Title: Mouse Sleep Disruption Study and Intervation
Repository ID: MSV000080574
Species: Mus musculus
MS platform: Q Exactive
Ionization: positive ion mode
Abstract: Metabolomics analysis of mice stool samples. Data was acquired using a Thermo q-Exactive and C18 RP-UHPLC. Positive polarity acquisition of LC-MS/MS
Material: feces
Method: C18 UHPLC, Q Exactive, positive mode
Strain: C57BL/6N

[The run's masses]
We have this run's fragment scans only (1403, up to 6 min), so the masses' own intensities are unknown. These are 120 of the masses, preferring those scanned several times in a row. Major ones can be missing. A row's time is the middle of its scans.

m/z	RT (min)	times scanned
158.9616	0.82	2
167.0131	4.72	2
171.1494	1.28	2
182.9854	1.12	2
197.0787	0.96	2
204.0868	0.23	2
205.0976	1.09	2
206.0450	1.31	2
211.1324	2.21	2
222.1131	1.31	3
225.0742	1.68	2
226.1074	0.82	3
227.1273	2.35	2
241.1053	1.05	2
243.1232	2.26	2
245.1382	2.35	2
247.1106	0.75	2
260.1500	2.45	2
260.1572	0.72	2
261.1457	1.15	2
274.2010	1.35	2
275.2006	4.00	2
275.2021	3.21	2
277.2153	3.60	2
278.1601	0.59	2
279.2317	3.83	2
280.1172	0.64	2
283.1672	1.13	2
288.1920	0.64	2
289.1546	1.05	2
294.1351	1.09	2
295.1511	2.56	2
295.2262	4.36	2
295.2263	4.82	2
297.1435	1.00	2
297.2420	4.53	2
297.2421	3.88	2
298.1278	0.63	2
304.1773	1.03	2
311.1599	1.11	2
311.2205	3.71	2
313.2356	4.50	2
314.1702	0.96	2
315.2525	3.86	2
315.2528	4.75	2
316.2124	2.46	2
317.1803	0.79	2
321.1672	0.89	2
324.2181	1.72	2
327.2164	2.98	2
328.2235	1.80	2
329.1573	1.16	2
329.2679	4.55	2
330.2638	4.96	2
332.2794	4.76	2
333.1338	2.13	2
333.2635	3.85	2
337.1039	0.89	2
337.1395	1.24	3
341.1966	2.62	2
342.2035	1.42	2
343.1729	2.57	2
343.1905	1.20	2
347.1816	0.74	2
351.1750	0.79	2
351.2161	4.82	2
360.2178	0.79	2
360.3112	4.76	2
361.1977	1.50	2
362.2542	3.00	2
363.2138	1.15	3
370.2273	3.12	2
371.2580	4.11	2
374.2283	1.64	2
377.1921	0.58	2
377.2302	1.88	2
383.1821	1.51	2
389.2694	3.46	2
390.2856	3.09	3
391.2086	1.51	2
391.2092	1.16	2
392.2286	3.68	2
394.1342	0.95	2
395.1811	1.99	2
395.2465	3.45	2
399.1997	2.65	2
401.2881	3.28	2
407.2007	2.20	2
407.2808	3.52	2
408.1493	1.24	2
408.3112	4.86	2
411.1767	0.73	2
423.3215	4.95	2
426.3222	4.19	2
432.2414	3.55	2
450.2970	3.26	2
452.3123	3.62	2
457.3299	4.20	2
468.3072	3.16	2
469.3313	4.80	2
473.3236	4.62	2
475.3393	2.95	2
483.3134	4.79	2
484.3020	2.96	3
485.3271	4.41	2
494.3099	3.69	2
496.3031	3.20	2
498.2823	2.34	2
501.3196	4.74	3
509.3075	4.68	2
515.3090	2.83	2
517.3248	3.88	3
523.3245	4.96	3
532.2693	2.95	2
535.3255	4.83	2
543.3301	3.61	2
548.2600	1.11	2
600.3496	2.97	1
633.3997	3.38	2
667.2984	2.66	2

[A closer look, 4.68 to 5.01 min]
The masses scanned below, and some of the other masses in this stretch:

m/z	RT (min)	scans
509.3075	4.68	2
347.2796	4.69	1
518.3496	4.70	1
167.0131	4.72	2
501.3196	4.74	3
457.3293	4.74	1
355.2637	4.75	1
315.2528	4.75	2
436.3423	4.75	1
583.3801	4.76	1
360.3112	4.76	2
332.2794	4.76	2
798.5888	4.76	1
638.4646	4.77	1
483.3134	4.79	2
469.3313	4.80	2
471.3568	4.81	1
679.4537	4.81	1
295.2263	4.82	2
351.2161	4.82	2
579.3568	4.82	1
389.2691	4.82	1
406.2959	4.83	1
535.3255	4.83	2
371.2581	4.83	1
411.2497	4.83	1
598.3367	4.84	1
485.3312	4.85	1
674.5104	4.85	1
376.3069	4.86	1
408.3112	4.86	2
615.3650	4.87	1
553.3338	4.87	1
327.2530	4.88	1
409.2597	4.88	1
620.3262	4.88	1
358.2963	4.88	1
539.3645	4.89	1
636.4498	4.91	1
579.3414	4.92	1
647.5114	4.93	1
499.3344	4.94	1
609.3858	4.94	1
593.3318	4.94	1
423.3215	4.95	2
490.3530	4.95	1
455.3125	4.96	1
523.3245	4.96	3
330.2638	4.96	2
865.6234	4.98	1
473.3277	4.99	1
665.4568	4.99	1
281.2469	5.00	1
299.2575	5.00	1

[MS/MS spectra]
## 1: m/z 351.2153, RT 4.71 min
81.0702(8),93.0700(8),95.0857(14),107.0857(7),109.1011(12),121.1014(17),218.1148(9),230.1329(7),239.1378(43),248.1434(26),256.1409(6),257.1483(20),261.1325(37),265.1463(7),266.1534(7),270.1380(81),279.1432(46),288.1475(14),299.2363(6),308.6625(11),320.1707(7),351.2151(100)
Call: Tentative composition C20H31O5+. A better scan would help confirm this. Some main peaks are unassigned, so the spectrum may be mixed.

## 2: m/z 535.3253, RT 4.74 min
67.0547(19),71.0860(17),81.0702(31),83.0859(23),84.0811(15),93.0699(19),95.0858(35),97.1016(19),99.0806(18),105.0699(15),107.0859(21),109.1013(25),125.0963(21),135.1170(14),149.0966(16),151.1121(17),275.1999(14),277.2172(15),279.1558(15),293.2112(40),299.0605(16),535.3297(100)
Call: Fragments with one fitting formula: 135.1170 C10H15+, 109.1013 C8H13+, 107.0859 C8H11+, 105.0699 C8H9+, 97.1016 C7H13+, 95.0858 C7H11+, 93.0699 C7H9+, 84.0811 C5H10N+, 83.0859 C6H11+, 81.0702 C6H9+, 71.0860 C5H11+, 67.0547 C5H7+.

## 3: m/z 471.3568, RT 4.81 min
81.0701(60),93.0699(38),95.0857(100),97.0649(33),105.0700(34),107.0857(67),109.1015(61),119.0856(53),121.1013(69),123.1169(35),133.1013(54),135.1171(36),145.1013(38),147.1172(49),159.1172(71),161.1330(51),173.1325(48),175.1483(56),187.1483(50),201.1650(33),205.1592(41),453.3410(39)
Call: Fragments with one fitting formula: 173.1325 C13H17+, 161.1330 C12H17+, 159.1172 C12H15+, 147.1172 C11H15+, 145.1013 C11H13+, 135.1171 C10H15+, 123.1169 C9H15+, 119.0856 C9H11+, 109.1015 C8H13+, 107.0857 C8H11+, 105.0700 C8H9+, 95.0857 C7H11+, 93.0699 C7H9+, 81.0701 C6H9+. Formula candidates: C29H47N2O3+ 0.22.

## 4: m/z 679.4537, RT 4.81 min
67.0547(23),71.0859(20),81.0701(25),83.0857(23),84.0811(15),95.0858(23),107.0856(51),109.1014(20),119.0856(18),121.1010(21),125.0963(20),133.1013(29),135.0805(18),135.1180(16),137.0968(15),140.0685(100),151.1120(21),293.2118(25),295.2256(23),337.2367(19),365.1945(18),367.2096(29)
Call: Fragments with one fitting formula: 137.0968 C9H13O+, 135.1180 C10H15+, 119.0856 C9H11+, 109.1014 C8H13+, 107.0856 C8H11+, 95.0858 C7H11+, 84.0811 C5H10N+, 83.0857 C6H11+, 81.0701 C6H9+, 71.0859 C5H11+, 67.0547 C5H7+.

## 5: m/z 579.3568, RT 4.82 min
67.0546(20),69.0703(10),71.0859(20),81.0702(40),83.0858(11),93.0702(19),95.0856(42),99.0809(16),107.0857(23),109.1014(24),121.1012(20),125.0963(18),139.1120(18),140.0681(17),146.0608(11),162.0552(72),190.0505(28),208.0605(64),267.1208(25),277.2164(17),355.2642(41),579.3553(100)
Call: Fragments with one fitting formula: 109.1014 C8H13+, 107.0857 C8H11+, 99.0809 C6H11O+, 95.0856 C7H11+, 93.0702 C7H9+, 83.0858 C6H11+, 81.0702 C6H9+, 71.0859 C5H11+, 69.0703 C5H9+, 67.0546 C5H7+.

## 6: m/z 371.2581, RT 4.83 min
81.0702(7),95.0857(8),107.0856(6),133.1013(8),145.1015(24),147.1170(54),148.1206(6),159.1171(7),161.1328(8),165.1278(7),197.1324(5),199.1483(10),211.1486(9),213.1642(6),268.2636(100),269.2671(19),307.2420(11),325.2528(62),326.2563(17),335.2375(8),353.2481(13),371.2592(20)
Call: Ion formula C24H35O3+; adduct and structure open. Estimated probability 1.00.
Structure candidates for C24H36O4 [M+H-H2O]+, most likely first:
- 3,12-Diketocholanic acid, CC(CCC(=O)O)C1CCC2C3CCC4CC(=O)CCC4(C)C3CC(=O)C12C, p=0.42
- none of these, p=0.58
Peaks:
- 81.0702 C6H9+
- 95.0857 C7H11+
- 107.0856 C8H11+
- 145.1015 C11H13+
- 147.1170 C11H15+
- 159.1171 C12H15+
- 161.1328 C12H17+
- 165.1278 C11H17O+
- 197.1324 C15H17+ (loss of C9H18O3)
- 199.1483 C15H19+ (loss of C9H16O3)
- 211.1486 C16H19+ (loss of C8H16O3)
- 213.1642 C16H21+ (loss of C8H14O3)
- 307.2420 C23H31+ (loss of CH2O2 + H2O)
- 325.2528 C23H33O+ (loss of CH2O2)
- 335.2375 C24H31O+ (loss of 2 H2O)
- 353.2481 C24H33O2+ (loss of H2O)
- 371.2592 precursor

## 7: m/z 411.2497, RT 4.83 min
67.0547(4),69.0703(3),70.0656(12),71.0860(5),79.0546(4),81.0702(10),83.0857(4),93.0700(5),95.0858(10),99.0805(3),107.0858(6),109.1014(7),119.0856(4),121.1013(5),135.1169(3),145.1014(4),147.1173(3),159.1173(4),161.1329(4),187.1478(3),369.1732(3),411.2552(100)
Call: Fragments with one fitting formula: 161.1329 C12H17+, 159.1173 C12H15+, 147.1173 C11H15+, 145.1014 C11H13+, 135.1169 C10H15+, 119.0856 C9H11+, 109.1014 C8H13+, 107.0858 C8H11+, 95.0858 C7H11+, 93.0700 C7H9+, 83.0857 C6H11+, 81.0702 C6H9+, 79.0546 C6H7+, 71.0860 C5H11+, 70.0656 C4H8N+, 69.0703 C5H9+, 67.0547 C5H7+. Formula candidates: C21H35N2O6+ 0.25.

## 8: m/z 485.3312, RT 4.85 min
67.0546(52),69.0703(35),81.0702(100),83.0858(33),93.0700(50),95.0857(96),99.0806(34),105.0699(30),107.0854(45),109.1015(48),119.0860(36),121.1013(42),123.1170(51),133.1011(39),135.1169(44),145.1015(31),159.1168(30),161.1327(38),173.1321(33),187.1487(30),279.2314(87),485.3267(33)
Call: Fragments with one fitting formula: 161.1327 C12H17+, 159.1168 C12H15+, 145.1015 C11H13+, 135.1169 C10H15+, 123.1170 C9H15+, 119.0860 C9H11+, 109.1015 C8H13+, 107.0854 C8H11+, 105.0699 C8H9+, 95.0857 C7H11+, 93.0700 C7H9+, 83.0858 C6H11+, 81.0702 C6H9+, 69.0703 C5H9+, 67.0546 C5H7+. Formula candidates: C27H49O5S+ 0.12.

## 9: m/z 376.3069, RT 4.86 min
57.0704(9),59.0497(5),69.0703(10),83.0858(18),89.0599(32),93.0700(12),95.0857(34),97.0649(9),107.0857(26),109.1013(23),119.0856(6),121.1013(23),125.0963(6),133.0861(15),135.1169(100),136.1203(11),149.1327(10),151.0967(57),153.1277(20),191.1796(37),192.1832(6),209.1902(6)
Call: Ion C20H42NO5+, likely [M+NH4]+ of C20H38O5; structure open. Estimated probability 0.89.
Peaks:
- 57.0704 C4H9+
- 59.0497 C3H7O+
- 69.0703 C5H9+
- 83.0858 C6H11+
- 93.0700 C7H9+
- 95.0857 C7H11+
- 97.0649 C6H9O+
- 107.0857 C8H11+
- 109.1013 C8H13+
- 119.0856 C9H11+
- 125.0963 C8H13O+
- 135.1169 C10H15+
- 149.1327 C11H17+
- 151.0967 C6H15O4+
- 153.1277 C10H17O+
- 191.1796 C14H23+

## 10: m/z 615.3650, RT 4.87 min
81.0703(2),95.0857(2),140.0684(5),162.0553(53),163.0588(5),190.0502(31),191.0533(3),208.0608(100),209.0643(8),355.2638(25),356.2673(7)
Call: Tentative composition C34H51N2O8+. Estimated probability 0.65. Likely class: Steroids and steroid derivatives.
Peaks:
- 162.0553 C9H8NO2+
- 190.0502 C10H8NO3+
- 208.0608 C10H10NO4+
- 355.2638 C24H35O2+

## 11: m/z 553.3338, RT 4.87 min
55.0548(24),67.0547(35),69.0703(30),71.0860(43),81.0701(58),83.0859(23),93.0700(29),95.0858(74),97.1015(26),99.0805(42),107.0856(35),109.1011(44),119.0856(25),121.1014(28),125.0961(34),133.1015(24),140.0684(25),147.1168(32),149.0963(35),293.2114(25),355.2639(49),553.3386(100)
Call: Formula candidates: C30H49O9+ 0.51; C37H45O4+ 0.26. If C30H49O9+: peaks explained: 355.2639 C24H35O2+, 293.2114 C18H29O3+, 149.0963 C10H13O+, 147.1168 C11H15+, 125.0961 C8H13O+, 119.0856 C9H11+, 109.1011 C8H13+, 107.0856 C8H11+, 99.0805 C6H11O+, 97.1015 C7H13+, 95.0858 C7H11+, 93.0700 C7H9+, 83.0859 C6H11+, 81.0701 C6H9+, 71.0860 C5H11+, 69.0703 C5H9+, 67.0547 C5H7+, 55.0548 C4H7+.

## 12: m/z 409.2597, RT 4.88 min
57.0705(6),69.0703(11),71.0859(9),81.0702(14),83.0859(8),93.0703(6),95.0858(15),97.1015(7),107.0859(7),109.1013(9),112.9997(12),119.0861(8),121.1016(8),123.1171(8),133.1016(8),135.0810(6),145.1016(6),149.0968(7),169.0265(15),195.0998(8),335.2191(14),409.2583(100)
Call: Fragments with one fitting formula: 149.0968 C10H13O+, 145.1016 C11H13+, 135.0810 C9H11O+, 123.1171 C9H15+, 119.0861 C9H11+, 109.1013 C8H13+, 107.0859 C8H11+, 97.1015 C7H13+, 95.0858 C7H11+, 93.0703 C7H9+, 83.0859 C6H11+, 81.0702 C6H9+, 71.0859 C5H11+, 69.0703 C5H9+, 57.0705 C4H9+.

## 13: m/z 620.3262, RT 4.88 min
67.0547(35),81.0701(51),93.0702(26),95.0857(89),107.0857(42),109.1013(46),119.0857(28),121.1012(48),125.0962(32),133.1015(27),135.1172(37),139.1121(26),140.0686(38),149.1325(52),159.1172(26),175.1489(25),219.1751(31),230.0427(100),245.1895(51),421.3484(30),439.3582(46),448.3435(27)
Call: Tentative composition C33H50NO8S+. A better scan would help confirm this. Estimated probability 0.51.
Peaks:
- 67.0547 C5H7+
- 81.0701 C6H9+
- 93.0702 C7H9+
- 95.0857 C7H11+
- 107.0857 C8H11+
- 109.1013 C8H13+
- 119.0857 C9H11+
- 125.0962 C8H13O+
- 135.1172 C10H15+
- 139.1121 C9H15O+
- 149.1325 C11H17+
- 159.1172 C12H15+
- 175.1489 C13H19+
- 219.1751 C15H23O+
- 230.0427 C9H10O7+•
- 245.1895 C17H25O+
- 439.3582 C30H47O2+ (loss of C3H3NO6S)
- 448.3435 C27H46NO4+ (loss of C6H4O4S)

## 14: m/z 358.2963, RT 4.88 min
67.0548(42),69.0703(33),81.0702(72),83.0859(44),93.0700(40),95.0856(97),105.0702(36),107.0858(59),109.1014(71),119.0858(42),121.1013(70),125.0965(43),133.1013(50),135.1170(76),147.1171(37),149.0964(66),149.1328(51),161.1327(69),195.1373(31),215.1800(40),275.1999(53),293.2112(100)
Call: Ion formula C20H40NO4+; adduct and structure open. A better scan would help confirm this. Estimated probability 0.96.
Peaks:
- 67.0548 C5H7+
- 69.0703 C5H9+
- 81.0702 C6H9+
- 83.0859 C6H11+
- 93.0700 C7H9+
- 95.0856 C7H11+
- 105.0702 C8H9+
- 107.0858 C8H11+
- 109.1014 C8H13+
- 119.0858 C9H11+
- 125.0965 C8H13O+
- 135.1170 C10H15+
- 147.1171 C11H15+
- 149.0964 C10H13O+
- 149.1328 C11H17+
- 161.1327 C12H17+
- 195.1373 C12H19O2+

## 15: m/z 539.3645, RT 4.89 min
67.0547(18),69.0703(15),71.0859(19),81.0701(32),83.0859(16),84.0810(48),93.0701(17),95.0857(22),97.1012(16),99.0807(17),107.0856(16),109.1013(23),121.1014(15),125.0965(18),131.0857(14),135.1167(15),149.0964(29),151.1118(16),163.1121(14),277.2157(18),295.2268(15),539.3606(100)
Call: Fragments with one fitting formula: 135.1167 C10H15+, 131.0857 C10H11+, 109.1013 C8H13+, 107.0856 C8H11+, 97.1012 C7H13+, 95.0857 C7H11+, 93.0701 C7H9+, 84.0810 C5H10N+, 83.0859 C6H11+, 81.0701 C6H9+, 71.0859 C5H11+, 69.0703 C5H9+, 67.0547 C5H7+.

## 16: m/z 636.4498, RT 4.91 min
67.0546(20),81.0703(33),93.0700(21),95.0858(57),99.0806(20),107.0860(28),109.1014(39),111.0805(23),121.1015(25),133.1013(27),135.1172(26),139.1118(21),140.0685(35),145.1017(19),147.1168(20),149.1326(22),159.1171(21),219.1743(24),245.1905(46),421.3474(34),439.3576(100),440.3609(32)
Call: Tentative composition C36H62NO8+. Estimated probability 0.84.
Peaks:
- 67.0546 C5H7+
- 81.0703 C6H9+
- 93.0700 C7H9+
- 95.0858 C7H11+
- 99.0806 C6H11O+
- 107.0860 C8H11+
- 109.1014 C8H13+
- 111.0805 C7H11O+
- 135.1172 C10H15+
- 139.1118 C9H15O+
- 145.1017 C11H13+
- 147.1168 C11H15+
- 149.1326 C11H17+
- 159.1171 C12H15+
- 219.1743 C15H23O+
- 245.1905 C17H25O+
- 439.3576 C30H47O2+ (loss of C6H15NO6)

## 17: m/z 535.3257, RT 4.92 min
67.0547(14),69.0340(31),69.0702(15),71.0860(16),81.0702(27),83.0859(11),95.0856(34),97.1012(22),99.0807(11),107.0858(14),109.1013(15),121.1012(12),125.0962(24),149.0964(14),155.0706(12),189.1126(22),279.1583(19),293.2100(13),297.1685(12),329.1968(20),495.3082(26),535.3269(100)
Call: Tentative composition C30H47O8+. A better scan would help confirm this. Estimated probability 0.60.
Peaks:
- 67.0547 C5H7+
- 69.0340 C4H5O+
- 69.0702 C5H9+
- 71.0860 C5H11+
- 81.0702 C6H9+
- 83.0859 C6H11+
- 95.0856 C7H11+
- 97.1012 C7H13+
- 99.0807 C6H11O+
- 107.0858 C8H11+
- 109.1013 C8H13+
- 125.0962 C8H13O+
- 149.0964 C10H13O+
- 155.0706 C8H11O3+
- 189.1126 C9H17O4+
- 279.1583 C16H23O4+
- 293.2100 C18H29O3+
- 297.1685 C16H25O5+
- 329.1968 C17H29O6+
- 535.3269 precursor

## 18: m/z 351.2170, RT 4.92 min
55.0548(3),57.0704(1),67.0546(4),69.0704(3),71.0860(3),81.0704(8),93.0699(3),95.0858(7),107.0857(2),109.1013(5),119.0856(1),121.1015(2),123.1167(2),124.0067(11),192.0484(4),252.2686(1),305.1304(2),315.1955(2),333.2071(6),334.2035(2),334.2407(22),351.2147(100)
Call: Neutral losses: H2O to 333.2071. Fragments with one fitting formula: 123.1167 C9H15+, 119.0856 C9H11+, 109.1013 C8H13+, 107.0857 C8H11+, 95.0858 C7H11+, 93.0699 C7H9+, 81.0704 C6H9+, 71.0860 C5H11+, 69.0704 C5H9+, 67.0546 C5H7+, 57.0704 C4H9+, 55.0548 C4H7+.

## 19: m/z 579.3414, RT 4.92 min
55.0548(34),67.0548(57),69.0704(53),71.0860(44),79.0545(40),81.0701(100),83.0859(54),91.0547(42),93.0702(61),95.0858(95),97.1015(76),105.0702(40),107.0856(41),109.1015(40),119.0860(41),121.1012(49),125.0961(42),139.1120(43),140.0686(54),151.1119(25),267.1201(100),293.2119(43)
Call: Fragments with one fitting formula: 119.0860 C9H11+, 109.1015 C8H13+, 107.0856 C8H11+, 105.0702 C8H9+, 97.1015 C7H13+, 95.0858 C7H11+, 93.0702 C7H9+, 91.0547 C7H7+, 83.0859 C6H11+, 81.0701 C6H9+, 79.0545 C6H7+, 71.0860 C5H11+, 69.0704 C5H9+, 67.0548 C5H7+, 55.0548 C4H7+.

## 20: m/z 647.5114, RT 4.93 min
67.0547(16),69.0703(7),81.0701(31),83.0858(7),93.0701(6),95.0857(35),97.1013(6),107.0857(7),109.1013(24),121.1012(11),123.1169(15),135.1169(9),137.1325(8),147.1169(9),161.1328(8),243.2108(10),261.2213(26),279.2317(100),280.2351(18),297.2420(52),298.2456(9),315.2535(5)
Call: Tentative composition C36H71O9+. This ion alone may not settle the call. Estimated probability 0.75.
Peaks:
- 67.0547 C5H7+
- 69.0703 C5H9+
- 81.0701 C6H9+
- 83.0858 C6H11+
- 93.0701 C7H9+
- 95.0857 C7H11+
- 97.1013 C7H13+
- 107.0857 C8H11+
- 109.1013 C8H13+
- 123.1169 C9H15+
- 135.1169 C10H15+
- 137.1325 C10H17+
- 147.1169 C11H15+
- 161.1328 C12H17+
- 243.2108 C18H27+
- 261.2213 C18H29O+
- 279.2317 C18H31O2+
- 297.2420 C18H33O3+
- 315.2535 C18H35O4+

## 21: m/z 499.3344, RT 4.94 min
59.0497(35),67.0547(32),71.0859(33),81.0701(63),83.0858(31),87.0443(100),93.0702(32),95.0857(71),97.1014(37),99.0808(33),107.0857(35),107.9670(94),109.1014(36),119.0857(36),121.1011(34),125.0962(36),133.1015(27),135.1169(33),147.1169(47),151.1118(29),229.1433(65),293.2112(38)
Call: Fragments with one fitting formula: 147.1169 C11H15+, 135.1169 C10H15+, 119.0857 C9H11+, 109.1014 C8H13+, 107.0857 C8H11+, 97.1014 C7H13+, 95.0857 C7H11+, 93.0702 C7H9+, 87.0443 C4H7O2+, 83.0858 C6H11+, 81.0701 C6H9+, 71.0859 C5H11+, 67.0547 C5H7+, 59.0497 C3H7O+.

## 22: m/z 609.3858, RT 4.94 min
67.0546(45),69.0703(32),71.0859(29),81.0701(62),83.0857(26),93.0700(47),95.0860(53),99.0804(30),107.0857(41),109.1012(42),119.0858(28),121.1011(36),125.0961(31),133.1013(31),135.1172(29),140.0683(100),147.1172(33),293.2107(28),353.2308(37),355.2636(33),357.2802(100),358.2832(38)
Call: Fragments with one fitting formula: 147.1172 C11H15+, 135.1172 C10H15+, 119.0858 C9H11+, 109.1012 C8H13+, 107.0857 C8H11+, 95.0860 C7H11+, 93.0700 C7H9+, 83.0857 C6H11+, 81.0701 C6H9+, 71.0859 C5H11+, 69.0703 C5H9+, 67.0546 C5H7+.

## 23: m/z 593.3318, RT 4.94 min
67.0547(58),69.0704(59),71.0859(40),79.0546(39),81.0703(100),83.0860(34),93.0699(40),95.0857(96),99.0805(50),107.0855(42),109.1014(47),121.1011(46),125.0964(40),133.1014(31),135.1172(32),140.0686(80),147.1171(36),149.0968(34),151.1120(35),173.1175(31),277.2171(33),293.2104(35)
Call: Fragments with one fitting formula: 149.0968 C10H13O+, 147.1171 C11H15+, 135.1172 C10H15+, 109.1014 C8H13+, 107.0855 C8H11+, 95.0857 C7H11+, 93.0699 C7H9+, 83.0860 C6H11+, 81.0703 C6H9+, 79.0546 C6H7+, 71.0859 C5H11+, 69.0704 C5H9+, 67.0547 C5H7+.

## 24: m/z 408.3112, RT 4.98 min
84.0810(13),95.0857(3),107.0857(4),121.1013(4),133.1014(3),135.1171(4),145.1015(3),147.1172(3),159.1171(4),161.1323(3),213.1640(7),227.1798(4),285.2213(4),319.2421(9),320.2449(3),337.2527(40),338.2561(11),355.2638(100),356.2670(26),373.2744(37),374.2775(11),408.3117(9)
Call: Tentatively 7alpha-hydroxy-3-oxo-5beta-cholan-24-oate, CC(CCC(=O)O)C1CCC2C3C(O)CC4CC(=O)CCC4(C)C3CCC12C or a related isomer (C24H38O4, [M+NH4]+). Estimated probability 0.68.
Structure candidates for C24H38O4 [M+NH4]+, most likely first:
- 7alpha-hydroxy-3-oxo-5beta-cholan-24-oate, CC(CCC(=O)O)C1CCC2C3C(O)CC4CC(=O)CCC4(C)C3CCC12C, p=0.41
- 12alpha-hydroxy-3-oxo-5beta-cholan-24-oate, CC(CCC(=O)O)C1CCC2C3CCC4CC(=O)CCC4(C)C3CC(O)C12C, p=0.24
- 3beta-Hydroxy-11-oxo-5beta-cholan-24-oic Acid, CC(CCC(=O)O)C1CCC2C3CCC4CC(O)CCC4(C)C3C(=O)CC12C, p=0.06
- CC(CCC(=O)O)C1CCC2C3CC(=O)C4CC(O)CCC4(C)C3CCC12C, p=0.05
- none of these, p=0.24
Peaks:
- 159.1171 C12H15+
- 213.1640 C16H21+
- 319.2421 C24H31+
- 337.2527 C24H33O+
- 355.2638 C24H35O2+ (loss of 2 H2O + NH3)
- 373.2744 C24H37O3+ (loss of H2O + NH3)
- 408.3117 precursor

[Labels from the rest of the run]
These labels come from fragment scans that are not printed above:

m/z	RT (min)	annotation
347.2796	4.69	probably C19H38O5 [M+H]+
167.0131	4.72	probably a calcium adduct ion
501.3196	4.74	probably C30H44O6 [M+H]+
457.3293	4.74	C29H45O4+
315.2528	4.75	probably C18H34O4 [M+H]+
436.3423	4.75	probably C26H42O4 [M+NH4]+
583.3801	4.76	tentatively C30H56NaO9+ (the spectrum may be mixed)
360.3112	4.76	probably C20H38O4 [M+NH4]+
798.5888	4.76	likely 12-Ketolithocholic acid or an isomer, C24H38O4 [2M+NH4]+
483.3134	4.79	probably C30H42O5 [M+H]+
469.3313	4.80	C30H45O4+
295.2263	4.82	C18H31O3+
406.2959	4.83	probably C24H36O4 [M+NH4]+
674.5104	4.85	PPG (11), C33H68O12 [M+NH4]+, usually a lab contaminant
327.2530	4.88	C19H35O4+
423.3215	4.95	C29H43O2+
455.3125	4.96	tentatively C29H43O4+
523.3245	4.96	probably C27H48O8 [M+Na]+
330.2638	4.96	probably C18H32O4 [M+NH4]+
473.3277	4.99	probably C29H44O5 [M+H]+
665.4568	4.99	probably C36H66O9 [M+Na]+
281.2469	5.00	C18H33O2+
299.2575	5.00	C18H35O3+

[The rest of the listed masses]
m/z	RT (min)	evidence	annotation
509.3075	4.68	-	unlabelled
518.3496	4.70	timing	probably [M+NH4]+ of the molecule that gives 501.3196 (C30H44O6)
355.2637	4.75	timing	probably [M+H-2H2O]+ of the molecule that gives 798.5888 (likely 12-Ketolithocholic acid or an isomer)
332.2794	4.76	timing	probably [M+NH4]+ of the molecule that gives 315.2528 (C18H34O4)
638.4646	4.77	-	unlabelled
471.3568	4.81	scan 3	unlabelled
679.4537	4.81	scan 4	unlabelled
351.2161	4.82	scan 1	tentatively C20H31O5+ (the spectrum may be mixed)
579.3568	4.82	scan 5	unlabelled
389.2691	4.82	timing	probably [M+H]+ of the molecule that gives 406.2959 (C24H36O4)
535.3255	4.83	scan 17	tentatively C30H47O8+
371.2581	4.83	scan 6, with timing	probably [M+H-H2O]+ of the molecule that gives 406.2959 (C24H36O4)
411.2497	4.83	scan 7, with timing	probably [M+Na]+ of the molecule that gives 406.2959 (C24H36O4)
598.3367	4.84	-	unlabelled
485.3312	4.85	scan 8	unlabelled
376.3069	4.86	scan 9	probably C20H38O5 [M+NH4]+
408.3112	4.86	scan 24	tentatively 7alpha-hydroxy-3-oxo-5beta-cholan-24-oate or an isomer, C24H38O4 [M+NH4]+
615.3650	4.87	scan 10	tentatively C34H51N2O8+
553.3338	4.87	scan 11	unlabelled
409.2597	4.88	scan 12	unlabelled
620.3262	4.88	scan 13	tentatively C33H50NO8S+
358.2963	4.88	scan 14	probably C20H40NO4+
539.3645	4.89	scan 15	unlabelled
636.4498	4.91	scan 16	tentatively C36H62NO8+
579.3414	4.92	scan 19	unlabelled
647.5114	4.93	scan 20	tentatively C36H71O9+
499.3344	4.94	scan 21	unlabelled
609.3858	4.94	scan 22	unlabelled
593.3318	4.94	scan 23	unlabelled
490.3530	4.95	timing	probably [M+NH4]+ of the molecule that gives 473.3277 (C29H44O5)
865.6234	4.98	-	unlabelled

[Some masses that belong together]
- At 4.74 min, 2 masses probably come from one molecule, C30H44O6: 501.3196 [M+H]+ and 518.3496 [M+NH4]+.
- At 4.75 min, 2 masses probably come from one molecule, C18H34O4: 315.2528 [M+H]+ and 332.2794 [M+NH4]+.
- At 4.76 min, 2 masses probably come from one molecule, likely 12-Ketolithocholic acid or an isomer (C24H38O4): 798.5888 [2M+NH4]+ and 355.2637 [M+H-2H2O]+.
- At 4.83 min, 4 masses probably come from one molecule, C24H36O4: 406.2959 [M+NH4]+, 389.2691 [M+H]+, 411.2497 [M+Na]+ and 371.2581 [M+H-H2O]+.
- At 4.99 min, 2 masses probably come from one molecule, C29H44O5: 473.3277 [M+H]+ and 490.3530 [M+NH4]+.